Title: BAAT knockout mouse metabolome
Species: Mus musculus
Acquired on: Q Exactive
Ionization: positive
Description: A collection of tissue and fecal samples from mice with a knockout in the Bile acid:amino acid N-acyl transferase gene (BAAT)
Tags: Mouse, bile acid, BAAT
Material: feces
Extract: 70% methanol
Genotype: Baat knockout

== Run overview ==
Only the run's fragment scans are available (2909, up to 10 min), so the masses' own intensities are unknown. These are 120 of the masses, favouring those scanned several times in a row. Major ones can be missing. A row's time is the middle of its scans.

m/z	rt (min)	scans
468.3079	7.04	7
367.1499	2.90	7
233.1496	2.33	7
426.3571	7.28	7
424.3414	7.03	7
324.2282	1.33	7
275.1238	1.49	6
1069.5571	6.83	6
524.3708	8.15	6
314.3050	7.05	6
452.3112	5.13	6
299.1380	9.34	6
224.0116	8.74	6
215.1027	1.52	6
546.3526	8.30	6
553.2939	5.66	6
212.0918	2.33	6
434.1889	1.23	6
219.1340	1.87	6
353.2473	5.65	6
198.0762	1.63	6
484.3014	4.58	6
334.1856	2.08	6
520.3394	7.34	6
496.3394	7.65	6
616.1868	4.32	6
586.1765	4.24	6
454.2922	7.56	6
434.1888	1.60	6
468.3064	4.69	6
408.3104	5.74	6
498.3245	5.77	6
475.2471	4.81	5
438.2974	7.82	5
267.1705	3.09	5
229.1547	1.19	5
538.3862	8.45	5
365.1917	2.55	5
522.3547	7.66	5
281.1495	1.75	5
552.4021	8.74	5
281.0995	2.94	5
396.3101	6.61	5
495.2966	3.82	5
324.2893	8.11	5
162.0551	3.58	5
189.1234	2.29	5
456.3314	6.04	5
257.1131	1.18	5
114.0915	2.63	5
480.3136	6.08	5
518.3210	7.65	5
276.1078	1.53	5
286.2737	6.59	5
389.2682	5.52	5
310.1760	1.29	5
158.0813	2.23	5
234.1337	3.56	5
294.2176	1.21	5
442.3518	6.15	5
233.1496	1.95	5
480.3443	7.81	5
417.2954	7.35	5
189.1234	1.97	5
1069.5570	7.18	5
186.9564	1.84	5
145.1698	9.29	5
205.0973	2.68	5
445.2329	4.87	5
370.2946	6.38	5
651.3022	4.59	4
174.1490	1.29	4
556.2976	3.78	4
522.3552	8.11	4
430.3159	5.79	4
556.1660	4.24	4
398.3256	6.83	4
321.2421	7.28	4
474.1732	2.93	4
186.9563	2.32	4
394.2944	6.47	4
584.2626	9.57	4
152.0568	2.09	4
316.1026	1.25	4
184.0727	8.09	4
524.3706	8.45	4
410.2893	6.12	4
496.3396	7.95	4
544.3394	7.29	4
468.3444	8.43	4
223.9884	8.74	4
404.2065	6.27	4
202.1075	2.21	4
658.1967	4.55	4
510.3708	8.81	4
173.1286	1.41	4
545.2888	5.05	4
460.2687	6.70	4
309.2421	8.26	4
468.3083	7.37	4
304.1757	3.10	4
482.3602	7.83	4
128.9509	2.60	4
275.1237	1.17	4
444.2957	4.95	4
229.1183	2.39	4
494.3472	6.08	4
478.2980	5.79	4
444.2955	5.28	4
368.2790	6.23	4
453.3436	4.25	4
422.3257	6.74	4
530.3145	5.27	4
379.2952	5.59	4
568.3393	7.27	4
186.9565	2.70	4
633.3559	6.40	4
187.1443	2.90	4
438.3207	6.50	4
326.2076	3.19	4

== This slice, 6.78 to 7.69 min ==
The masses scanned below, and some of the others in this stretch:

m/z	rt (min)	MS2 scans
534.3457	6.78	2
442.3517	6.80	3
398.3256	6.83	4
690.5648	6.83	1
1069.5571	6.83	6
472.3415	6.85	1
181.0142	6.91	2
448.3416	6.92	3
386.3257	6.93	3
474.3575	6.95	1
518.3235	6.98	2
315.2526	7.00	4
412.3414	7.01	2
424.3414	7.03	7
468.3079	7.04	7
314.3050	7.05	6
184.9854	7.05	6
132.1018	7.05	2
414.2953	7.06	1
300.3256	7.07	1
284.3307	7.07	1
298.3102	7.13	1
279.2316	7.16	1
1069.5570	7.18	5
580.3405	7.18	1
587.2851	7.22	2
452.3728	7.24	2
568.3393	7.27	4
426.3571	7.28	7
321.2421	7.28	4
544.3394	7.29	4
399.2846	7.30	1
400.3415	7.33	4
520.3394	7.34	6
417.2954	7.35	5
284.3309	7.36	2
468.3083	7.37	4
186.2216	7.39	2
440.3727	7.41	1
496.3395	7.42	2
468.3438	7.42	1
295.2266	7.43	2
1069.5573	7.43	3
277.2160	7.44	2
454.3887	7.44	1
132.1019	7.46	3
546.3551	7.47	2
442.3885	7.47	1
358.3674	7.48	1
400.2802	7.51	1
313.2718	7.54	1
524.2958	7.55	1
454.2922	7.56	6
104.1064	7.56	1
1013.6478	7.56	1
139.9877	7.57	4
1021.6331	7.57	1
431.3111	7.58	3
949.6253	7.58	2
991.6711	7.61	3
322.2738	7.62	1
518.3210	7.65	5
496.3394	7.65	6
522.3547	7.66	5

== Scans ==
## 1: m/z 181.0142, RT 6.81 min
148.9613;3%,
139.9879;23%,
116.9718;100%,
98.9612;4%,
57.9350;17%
Likely inorganic or metal-containing ion.

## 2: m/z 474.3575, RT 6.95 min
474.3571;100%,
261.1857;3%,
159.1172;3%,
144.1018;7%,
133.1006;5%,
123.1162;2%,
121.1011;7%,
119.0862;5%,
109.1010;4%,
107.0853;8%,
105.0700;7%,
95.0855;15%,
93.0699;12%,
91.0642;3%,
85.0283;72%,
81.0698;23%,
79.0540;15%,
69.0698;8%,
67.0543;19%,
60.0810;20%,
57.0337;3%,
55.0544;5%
Composition C29H48NO4+; not identified further.
Assigned peaks:
- m/z 474.3571 precursor
- m/z 159.1172 C12H15+
- m/z 144.1018 C7H14NO2+
- m/z 133.1006 C10H13+
- m/z 121.1011 C9H13+
- m/z 119.0862 C9H11+
- m/z 109.1010 C8H13+
- m/z 107.0853 C8H11+
- m/z 105.0700 C8H9+
- m/z 95.0855 C7H11+
- m/z 93.0699 C7H9+
- m/z 85.0283 C4H5O2+
- m/z 81.0698 C6H9+
- m/z 79.0540 C6H7+
- m/z 69.0698 C5H9+
- m/z 67.0543 C5H7+
- m/z 60.0810 C3H10N+
- m/z 57.0337 C3H5O+
- m/z 55.0544 C4H7+

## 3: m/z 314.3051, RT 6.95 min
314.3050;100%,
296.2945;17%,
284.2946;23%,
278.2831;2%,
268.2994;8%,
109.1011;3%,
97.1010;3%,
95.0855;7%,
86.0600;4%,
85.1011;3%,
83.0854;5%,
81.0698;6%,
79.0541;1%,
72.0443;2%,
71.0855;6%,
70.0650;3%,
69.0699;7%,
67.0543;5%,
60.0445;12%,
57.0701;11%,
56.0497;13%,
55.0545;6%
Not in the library, but it fragments like SPB 17:1;O2 offset by +28.0313 = +C2H4. That gives C19H39NO2 ([M+H]+). The scaffold is a hypothesis.
Assigned peaks:
- m/z 314.3050 precursor
- m/z 296.2945 C19H38NO+
- m/z 278.2831 C19H36N+
- m/z 109.1011 C8H13+
- m/z 97.1010 C7H13+
- m/z 95.0855 C7H11+
- m/z 86.0600 C4H8NO+
- m/z 85.1011 C6H13+
- m/z 83.0854 C6H11+
- m/z 81.0698 C6H9+
- m/z 79.0541 C6H7+
- m/z 72.0443 C3H6NO+
- m/z 71.0855 C5H11+
- m/z 70.0650 C4H8N+
- m/z 69.0699 C5H9+
- m/z 67.0543 C5H7+
- m/z 60.0445 C2H6NO+
- m/z 57.0701 C4H9+
- m/z 56.0497 C3H6N+
- m/z 55.0545 C4H7+

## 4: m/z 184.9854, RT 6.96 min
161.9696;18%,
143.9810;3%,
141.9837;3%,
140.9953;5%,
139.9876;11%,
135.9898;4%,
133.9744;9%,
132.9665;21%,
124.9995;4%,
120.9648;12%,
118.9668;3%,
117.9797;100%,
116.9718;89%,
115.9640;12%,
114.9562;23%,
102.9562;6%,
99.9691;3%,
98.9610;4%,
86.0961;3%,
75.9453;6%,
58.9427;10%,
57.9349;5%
Likely inorganic or metal-containing ion.

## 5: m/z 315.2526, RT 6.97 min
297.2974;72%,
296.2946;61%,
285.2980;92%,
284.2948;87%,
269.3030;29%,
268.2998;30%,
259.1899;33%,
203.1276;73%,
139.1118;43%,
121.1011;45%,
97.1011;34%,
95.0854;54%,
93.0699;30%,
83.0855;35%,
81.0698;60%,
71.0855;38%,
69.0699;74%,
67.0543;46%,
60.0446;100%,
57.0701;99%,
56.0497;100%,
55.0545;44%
Losses from the precursor: C4H8 to 259.1899. By mass alone: 139.1118 C9H15O+, 97.1011 C7H13+, 95.0854 C7H11+, 93.0699 C7H9+, 83.0855 C6H11+, 81.0698 C6H9+, 71.0855 C5H11+, 69.0699 C5H9+, 67.0543 C5H7+, 60.0446 C2H6NO+, 57.0701 C4H9+, 56.0497 C3H6N+, 55.0545 C4H7+. No confident formula. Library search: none.

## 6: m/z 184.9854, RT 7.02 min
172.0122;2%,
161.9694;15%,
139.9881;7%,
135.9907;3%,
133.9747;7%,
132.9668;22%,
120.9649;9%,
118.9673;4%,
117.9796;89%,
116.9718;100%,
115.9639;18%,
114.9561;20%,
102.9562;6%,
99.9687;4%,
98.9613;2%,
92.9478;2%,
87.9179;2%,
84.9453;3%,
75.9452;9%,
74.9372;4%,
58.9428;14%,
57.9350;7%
Likely inorganic or metal-containing ion.

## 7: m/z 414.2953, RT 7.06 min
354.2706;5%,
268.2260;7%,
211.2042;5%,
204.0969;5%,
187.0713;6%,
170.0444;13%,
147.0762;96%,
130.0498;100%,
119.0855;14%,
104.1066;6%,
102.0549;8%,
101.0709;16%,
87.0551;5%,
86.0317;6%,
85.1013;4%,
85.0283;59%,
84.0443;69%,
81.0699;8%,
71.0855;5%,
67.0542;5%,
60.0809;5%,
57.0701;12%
Ion C21H40N3O5+, likely [M+H]+ of C21H39N3O5; structure open.
Assigned peaks:
- m/z 268.2260 C16H30NO2+
- m/z 204.0969 C7H14N3O4+
- m/z 187.0713 C7H11N2O4+
- m/z 170.0444 C7H8NO4+
- m/z 147.0762 C5H11N2O3+
- m/z 130.0498 C5H8NO3+
- m/z 119.0855 C9H11+
- m/z 104.1066 C5H14NO+
- m/z 102.0549 C4H8NO2+
- m/z 101.0709 C4H9N2O+
- m/z 87.0551 C3H7N2O+
- m/z 85.1013 C6H13+
- m/z 85.0283 C4H5O2+
- m/z 84.0443 C4H6NO+
- m/z 81.0699 C6H9+
- m/z 71.0855 C5H11+
- m/z 67.0542 C5H7+
- m/z 60.0809 C3H10N+
- m/z 57.0701 C4H9+
Chance of each structure for C21H39N3O5 [M+H]+:
- 0.09 CCCCCCCCCCCCCC(=O)NC(CCC(N)=O)C(=O)NCC(=O)O (in silico)
- 0.08 CCCCCCCCCCCCCC(=O)NCC(=O)NC(CCC(N)=O)C(=O)O (in silico)
- 0.83 none of these

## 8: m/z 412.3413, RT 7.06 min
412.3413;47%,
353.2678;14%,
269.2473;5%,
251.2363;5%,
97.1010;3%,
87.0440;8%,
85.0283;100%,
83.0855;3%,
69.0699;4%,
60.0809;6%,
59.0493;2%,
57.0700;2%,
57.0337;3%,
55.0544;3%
CAR 17:1, C24H45NO4, [M+H]+; acylcarnitine by its class-specific fragments.
Assigned peaks:
- m/z 412.3413 precursor
- m/z 353.2678 C21H37O4+
- m/z 269.2473 C17H33O2+
- m/z 251.2363 C17H31O+
- m/z 87.0440 C4H7O2+
- m/z 85.0283 C4H5O2+
- m/z 60.0809 C3H10N+

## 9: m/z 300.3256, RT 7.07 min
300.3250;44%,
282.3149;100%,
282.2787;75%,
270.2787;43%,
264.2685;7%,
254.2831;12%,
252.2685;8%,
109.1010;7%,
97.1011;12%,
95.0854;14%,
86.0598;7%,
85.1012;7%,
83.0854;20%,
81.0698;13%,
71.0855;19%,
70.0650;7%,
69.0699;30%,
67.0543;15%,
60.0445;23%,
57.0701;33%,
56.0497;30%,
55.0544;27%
Tentative composition C19H42NO+.
Assigned peaks:
- m/z 300.3250 precursor
- m/z 282.3149 C19H40N+
- m/z 270.2787 C17H36NO+
- m/z 254.2831 C17H36N+
- m/z 252.2685 C17H34N+
- m/z 109.1010 C8H13+
- m/z 97.1011 C7H13+
- m/z 95.0854 C7H11+
- m/z 85.1012 C6H13+
- m/z 83.0854 C6H11+
- m/z 81.0698 C6H9+
- m/z 71.0855 C5H11+
- m/z 70.0650 C4H8N+
- m/z 69.0699 C5H9+
- m/z 67.0543 C5H7+
- m/z 60.0445 C2H6NO+
- m/z 57.0701 C4H9+
- m/z 56.0497 C3H6N+
- m/z 55.0544 C4H7+

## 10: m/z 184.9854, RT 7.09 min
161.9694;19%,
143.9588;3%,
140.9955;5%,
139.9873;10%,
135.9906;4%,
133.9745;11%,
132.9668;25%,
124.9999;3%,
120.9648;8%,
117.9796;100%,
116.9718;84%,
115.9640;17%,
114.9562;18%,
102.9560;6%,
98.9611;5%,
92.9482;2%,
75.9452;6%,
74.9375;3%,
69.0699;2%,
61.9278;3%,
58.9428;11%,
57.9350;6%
Likely inorganic or metal-containing ion.

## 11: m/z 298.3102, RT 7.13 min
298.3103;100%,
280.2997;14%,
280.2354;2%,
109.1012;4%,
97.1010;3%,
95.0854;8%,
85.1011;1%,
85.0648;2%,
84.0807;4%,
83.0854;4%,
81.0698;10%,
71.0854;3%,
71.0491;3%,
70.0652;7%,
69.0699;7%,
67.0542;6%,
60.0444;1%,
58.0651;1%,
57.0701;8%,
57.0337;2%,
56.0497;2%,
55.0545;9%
Ion C19H40NO+, likely [M+H]+ of C19H39NO; structure open.
Assigned peaks:
- m/z 298.3103 precursor
- m/z 280.2997 C19H38N+
- m/z 109.1012 C8H13+
- m/z 97.1010 C7H13+
- m/z 95.0854 C7H11+
- m/z 85.1011 C6H13+
- m/z 85.0648 C5H9O+
- m/z 84.0807 C5H10N+
- m/z 83.0854 C6H11+
- m/z 81.0698 C6H9+
- m/z 71.0854 C5H11+
- m/z 71.0491 C4H7O+
- m/z 70.0652 C4H8N+
- m/z 69.0699 C5H9+
- m/z 67.0542 C5H7+
- m/z 60.0444 C2H6NO+
- m/z 58.0651 C3H8N+
- m/z 57.0701 C4H9+
- m/z 57.0337 C3H5O+
- m/z 56.0497 C3H6N+
- m/z 55.0545 C4H7+

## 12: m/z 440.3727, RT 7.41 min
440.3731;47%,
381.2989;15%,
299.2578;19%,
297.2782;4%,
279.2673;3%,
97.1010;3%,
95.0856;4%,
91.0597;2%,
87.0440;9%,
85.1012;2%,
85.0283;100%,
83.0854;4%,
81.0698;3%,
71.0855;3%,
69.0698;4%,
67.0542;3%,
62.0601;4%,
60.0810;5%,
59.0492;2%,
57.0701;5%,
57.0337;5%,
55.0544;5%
[M+H]+ of CAR 19:1, C26H49NO4 (rule-based lipid annotation).
Assigned peaks:
- m/z 440.3731 precursor
- m/z 381.2989 C23H41O4+
- m/z 299.2578 C18H35O3+
- m/z 95.0856 C7H11+
- m/z 87.0440 C4H7O2+
- m/z 85.0283 C4H5O2+
- m/z 69.0698 C5H9+
- m/z 60.0810 C3H10N+
- m/z 57.0701 C4H9+
- m/z 57.0337 C3H5O+
- m/z 55.0544 C4H7+

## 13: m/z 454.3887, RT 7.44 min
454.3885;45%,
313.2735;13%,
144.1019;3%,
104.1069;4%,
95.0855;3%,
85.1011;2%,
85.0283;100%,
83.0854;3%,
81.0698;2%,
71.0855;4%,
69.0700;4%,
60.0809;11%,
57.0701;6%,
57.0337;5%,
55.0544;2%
Level 3: CAR 20:1 | C27H51NO4 | [M+H]+.
Assigned peaks:
- m/z 454.3885 precursor
- m/z 313.2735 C19H37O3+
- m/z 85.0283 C4H5O2+
- m/z 60.0809 C3H10N+
- m/z 57.0701 C4H9+
- m/z 57.0337 C3H5O+

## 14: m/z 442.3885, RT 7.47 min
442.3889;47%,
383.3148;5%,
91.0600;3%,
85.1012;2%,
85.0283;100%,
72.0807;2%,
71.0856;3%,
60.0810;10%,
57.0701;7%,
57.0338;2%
Lipid: CAR 19:0 (C26H51NO4, [M+H]+).
Assigned peaks:
- m/z 442.3889 precursor
- m/z 383.3148 C23H43O4+
- m/z 85.0283 C4H5O2+
- m/z 60.0810 C3H10N+
- m/z 57.0701 C4H9+

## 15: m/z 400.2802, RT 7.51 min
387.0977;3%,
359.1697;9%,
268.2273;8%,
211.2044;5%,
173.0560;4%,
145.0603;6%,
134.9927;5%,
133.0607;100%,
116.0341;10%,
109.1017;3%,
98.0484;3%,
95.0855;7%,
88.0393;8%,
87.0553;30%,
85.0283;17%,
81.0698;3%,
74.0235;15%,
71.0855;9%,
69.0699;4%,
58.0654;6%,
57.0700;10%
Tentatively CCCCCCCCCCCCCC(=O)NCC(=O)NC(CC(N)=O)C(=O)O or a related isomer (C20H37N3O5, [M+H]+). Likely class: Carboxylic acids and derivatives.
Assigned peaks:
- m/z 268.2273 C16H30NO2+
- m/z 173.0560 C6H9N2O4+
- m/z 145.0603 C5H9N2O3+
- m/z 133.0607 C4H9N2O3+
- m/z 116.0341 C4H6NO3+
- m/z 95.0855 C7H11+
- m/z 88.0393 C3H6NO2+
- m/z 87.0553 C3H7N2O+
- m/z 85.0283 C4H5O2+
- m/z 74.0235 C2H4NO2+
- m/z 71.0855 C5H11+
- m/z 58.0654 C3H8N+
- m/z 57.0700 C4H9+

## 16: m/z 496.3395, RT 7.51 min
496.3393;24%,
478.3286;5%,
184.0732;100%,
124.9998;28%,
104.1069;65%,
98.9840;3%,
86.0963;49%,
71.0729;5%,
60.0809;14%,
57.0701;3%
LPC 16:0, C24H50NO7P, [M+H]+; lysophosphatidylcholine by its class-specific fragments. The spectrum gives chain length, not branching or attachment site.
Assigned peaks:
- m/z 496.3393 precursor
- m/z 478.3286 C24H49NO6P+
- m/z 184.0732 C5H15NO4P+
- m/z 124.9998 C2H6O4P+
- m/z 104.1069 C5H14NO+
- m/z 86.0963 C5H12N+
- m/z 60.0809 C3H10N+

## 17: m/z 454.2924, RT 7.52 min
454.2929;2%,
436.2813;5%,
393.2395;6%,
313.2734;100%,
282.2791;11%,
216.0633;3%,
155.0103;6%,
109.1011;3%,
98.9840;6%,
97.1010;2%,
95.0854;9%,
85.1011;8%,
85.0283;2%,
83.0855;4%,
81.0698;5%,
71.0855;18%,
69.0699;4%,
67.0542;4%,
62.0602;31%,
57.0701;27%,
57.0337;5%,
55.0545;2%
[M+H]+ of LPE 16:0, C21H44NO7P (rule-based lipid annotation). Branching and the place of the chain on the backbone are not determined.
Assigned peaks:
- m/z 454.2929 precursor
- m/z 436.2813 C21H43NO6P+
- m/z 393.2395 C19H38O6P+
- m/z 313.2734 C19H37O3+
- m/z 282.2791 C18H36NO+
- m/z 155.0103 C3H8O5P+
- m/z 98.9840 H4O4P+
- m/z 95.0854 C7H11+
- m/z 85.1011 C6H13+
- m/z 83.0855 C6H11+
- m/z 81.0698 C6H9+
- m/z 71.0855 C5H11+
- m/z 69.0699 C5H9+
- m/z 62.0602 C2H8NO+
- m/z 57.0701 C4H9+
- m/z 57.0337 C3H5O+

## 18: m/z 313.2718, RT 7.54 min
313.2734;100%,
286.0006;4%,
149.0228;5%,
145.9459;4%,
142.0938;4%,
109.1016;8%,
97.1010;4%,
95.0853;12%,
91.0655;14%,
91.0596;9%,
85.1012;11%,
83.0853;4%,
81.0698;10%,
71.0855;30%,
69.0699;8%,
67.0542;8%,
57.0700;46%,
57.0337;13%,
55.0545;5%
Composition C19H37O3+; not identified further. Possibly formed in the source.
Assigned peaks:
- m/z 313.2734 precursor
- m/z 109.1016 C8H13+
- m/z 97.1010 C7H13+
- m/z 95.0853 C7H11+
- m/z 85.1012 C6H13+
- m/z 83.0853 C6H11+
- m/z 81.0698 C6H9+
- m/z 71.0855 C5H11+
- m/z 69.0699 C5H9+
- m/z 67.0542 C5H7+
- m/z 57.0700 C4H9+
- m/z 57.0337 C3H5O+
- m/z 55.0545 C4H7+

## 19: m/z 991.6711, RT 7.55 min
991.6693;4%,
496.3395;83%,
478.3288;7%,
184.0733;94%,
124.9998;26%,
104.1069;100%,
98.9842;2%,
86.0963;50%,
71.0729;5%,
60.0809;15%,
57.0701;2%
Appears at about the same time as scan 16, and together they fit one molecule, C24H50NO7P, as [M+H]+ there and [2M+H]+ here. That would make the ion C48H101N2O14P2+.
Assigned peaks:
- m/z 991.6693 precursor
- m/z 496.3395 C24H51NO7P+
- m/z 478.3288 C24H49NO6P+
- m/z 184.0733 C5H15NO4P+
- m/z 124.9998 C2H6O4P+
- m/z 104.1069 C5H14NO+
- m/z 86.0963 C5H12N+
- m/z 60.0809 C3H10N+

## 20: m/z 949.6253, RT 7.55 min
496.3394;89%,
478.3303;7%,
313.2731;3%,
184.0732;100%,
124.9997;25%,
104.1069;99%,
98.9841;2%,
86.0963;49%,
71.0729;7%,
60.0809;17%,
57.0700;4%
By mass alone: 104.1069 C5H14NO+, 86.0963 C5H12N+, 60.0809 C3H10N+. No confident formula. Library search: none.

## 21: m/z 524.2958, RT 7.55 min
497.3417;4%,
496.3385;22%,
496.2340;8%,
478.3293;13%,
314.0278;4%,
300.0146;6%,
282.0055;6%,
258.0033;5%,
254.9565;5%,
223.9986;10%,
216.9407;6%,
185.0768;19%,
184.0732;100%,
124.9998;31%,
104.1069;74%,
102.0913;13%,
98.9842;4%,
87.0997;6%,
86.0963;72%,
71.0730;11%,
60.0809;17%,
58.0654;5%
Tentatively the lipid PC 16:1;O (C24H46NO9P, [M+H]+).
Assigned peaks:
- m/z 184.0732 C5H15NO4P+
- m/z 124.9998 C2H6O4P+
- m/z 104.1069 C5H14NO+
- m/z 102.0913 C5H12NO+
- m/z 86.0963 C5H12N+
- m/z 60.0809 C3H10N+
- m/z 58.0654 C3H8N+

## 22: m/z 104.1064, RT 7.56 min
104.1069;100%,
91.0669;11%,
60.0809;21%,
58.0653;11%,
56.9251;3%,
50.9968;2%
Composition C5H14NO+; not identified further. Possibly formed in the source.
Assigned peaks:
- m/z 104.1069 precursor
- m/z 60.0809 C3H10N+
- m/z 58.0653 C3H8N+

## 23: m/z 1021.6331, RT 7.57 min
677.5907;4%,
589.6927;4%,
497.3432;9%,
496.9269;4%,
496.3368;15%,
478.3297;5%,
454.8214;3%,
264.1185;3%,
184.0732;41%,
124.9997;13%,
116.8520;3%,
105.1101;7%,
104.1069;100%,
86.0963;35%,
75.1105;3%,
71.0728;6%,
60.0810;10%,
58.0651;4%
By mass alone: 104.1069 C5H14NO+, 86.0963 C5H12N+, 60.0810 C3H10N+. No confident formula. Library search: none.

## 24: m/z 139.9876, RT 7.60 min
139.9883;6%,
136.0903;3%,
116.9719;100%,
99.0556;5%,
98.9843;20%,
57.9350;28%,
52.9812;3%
Likely inorganic or metal-containing ion.

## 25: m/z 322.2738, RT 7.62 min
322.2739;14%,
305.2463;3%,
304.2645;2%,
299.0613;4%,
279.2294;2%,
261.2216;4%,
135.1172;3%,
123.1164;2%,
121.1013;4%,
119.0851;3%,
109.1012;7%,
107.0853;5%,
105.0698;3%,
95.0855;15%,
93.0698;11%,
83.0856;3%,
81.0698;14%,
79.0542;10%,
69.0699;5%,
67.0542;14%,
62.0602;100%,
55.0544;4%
Tentatively the lipid NAE 18:3 (C20H35NO2, [M+H]+).
Assigned peaks:
- m/z 322.2739 precursor
- m/z 121.1013 C9H13+
- m/z 109.1012 C8H13+
- m/z 107.0853 C8H11+
- m/z 95.0855 C7H11+
- m/z 93.0698 C7H9+
- m/z 81.0698 C6H9+
- m/z 79.0542 C6H7+
- m/z 69.0699 C5H9+
- m/z 67.0542 C5H7+
- m/z 62.0602 C2H8NO+

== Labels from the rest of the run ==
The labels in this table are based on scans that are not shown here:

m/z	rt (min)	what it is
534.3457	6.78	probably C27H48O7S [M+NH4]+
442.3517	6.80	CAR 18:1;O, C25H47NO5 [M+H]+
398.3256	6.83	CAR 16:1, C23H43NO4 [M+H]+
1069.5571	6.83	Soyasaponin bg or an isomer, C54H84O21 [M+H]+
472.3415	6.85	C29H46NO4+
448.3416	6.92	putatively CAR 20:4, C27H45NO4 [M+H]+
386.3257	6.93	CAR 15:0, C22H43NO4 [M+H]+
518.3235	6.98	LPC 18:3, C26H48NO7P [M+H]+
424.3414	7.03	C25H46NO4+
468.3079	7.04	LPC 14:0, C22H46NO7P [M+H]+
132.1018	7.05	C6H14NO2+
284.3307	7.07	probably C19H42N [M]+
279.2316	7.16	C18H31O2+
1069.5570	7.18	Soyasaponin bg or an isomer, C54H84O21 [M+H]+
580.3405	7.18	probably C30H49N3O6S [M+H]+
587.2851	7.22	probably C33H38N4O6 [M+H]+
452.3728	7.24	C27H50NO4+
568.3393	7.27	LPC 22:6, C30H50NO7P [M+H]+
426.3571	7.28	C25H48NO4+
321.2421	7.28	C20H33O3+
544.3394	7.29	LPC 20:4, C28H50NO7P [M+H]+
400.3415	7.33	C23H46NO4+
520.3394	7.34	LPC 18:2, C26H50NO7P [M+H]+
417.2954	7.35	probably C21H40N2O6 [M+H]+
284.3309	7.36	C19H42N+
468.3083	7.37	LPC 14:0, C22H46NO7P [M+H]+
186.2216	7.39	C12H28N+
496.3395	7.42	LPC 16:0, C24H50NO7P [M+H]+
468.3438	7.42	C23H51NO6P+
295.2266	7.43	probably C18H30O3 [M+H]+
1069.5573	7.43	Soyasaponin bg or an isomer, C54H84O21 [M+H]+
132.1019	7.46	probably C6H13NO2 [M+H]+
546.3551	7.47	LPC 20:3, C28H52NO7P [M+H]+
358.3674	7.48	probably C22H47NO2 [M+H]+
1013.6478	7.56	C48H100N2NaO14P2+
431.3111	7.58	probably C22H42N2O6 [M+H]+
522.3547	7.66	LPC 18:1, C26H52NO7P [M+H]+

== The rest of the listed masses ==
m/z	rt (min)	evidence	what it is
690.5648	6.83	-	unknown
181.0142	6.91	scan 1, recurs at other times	probably an inorganic or metal-containing ion (perhaps background, or a peak's tail)
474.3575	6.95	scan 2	C29H48NO4+
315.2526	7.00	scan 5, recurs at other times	unknown (perhaps background, or a peak's tail)
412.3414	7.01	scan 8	CAR 17:1, C24H45NO4 [M+H]+
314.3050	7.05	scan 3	probably C19H39NO2 [M+H]+
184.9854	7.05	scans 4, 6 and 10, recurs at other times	probably an inorganic or metal-containing ion (perhaps background, or a peak's tail)
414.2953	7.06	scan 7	probably C21H39N3O5 [M+H]+
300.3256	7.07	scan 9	tentatively C19H42NO+
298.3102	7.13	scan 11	probably C19H39NO [M+H]+
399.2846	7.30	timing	probably [M+H-H2O]+ of the molecule that gives 417.2954 (C21H40N2O6)
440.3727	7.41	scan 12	CAR 19:1, C26H49NO4 [M+H]+
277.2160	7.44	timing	probably [M+H-H2O]+ of the molecule that gives 295.2266 (C18H30O3)
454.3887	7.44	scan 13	CAR 20:1, C27H51NO4 [M+H]+
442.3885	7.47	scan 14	CAR 19:0, C26H51NO4 [M+H]+
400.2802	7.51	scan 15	tentatively CCCCCCCCCCCCCC(=O)NCC(=O)NC(CC(N)=O)C(=O)O or an isomer, C20H37N3O5 [M+H]+
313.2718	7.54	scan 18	C19H37O3+
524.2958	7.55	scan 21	tentatively PC 16:1;O, C24H46NO9P [M+H]+
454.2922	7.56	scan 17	LPE 16:0, C21H44NO7P [M+H]+
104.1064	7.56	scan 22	C5H14NO+
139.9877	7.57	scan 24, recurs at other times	probably an inorganic or metal-containing ion (perhaps background, or a peak's tail)
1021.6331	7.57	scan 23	unknown
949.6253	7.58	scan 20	unknown
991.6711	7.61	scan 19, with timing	probably [2M+H]+ of the molecule that gives 496.3394 (LPC 16:0)
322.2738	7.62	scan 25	tentatively NAE 18:3, C20H35NO2 [M+H]+
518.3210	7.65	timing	probably [M+Na]+ of the molecule that gives 496.3394 (LPC 16:0)
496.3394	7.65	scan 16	LPC 16:0, C24H50NO7P [M+H]+

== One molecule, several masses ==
- At 7.35 min, 2 masses probably come from one molecule, C21H40N2O6: 417.2954 [M+H]+ and 399.2846 [M+H-H2O]+.
- At 7.43 min, 2 masses probably come from one molecule, C18H30O3: 295.2266 [M+H]+ and 277.2160 [M+H-H2O]+.
- At 7.65 min, 3 masses probably come from one molecule, LPC 16:0 (C24H50NO7P): 496.3394 [M+H]+, 518.3210 [M+Na]+ and 991.6711 [2M+H]+.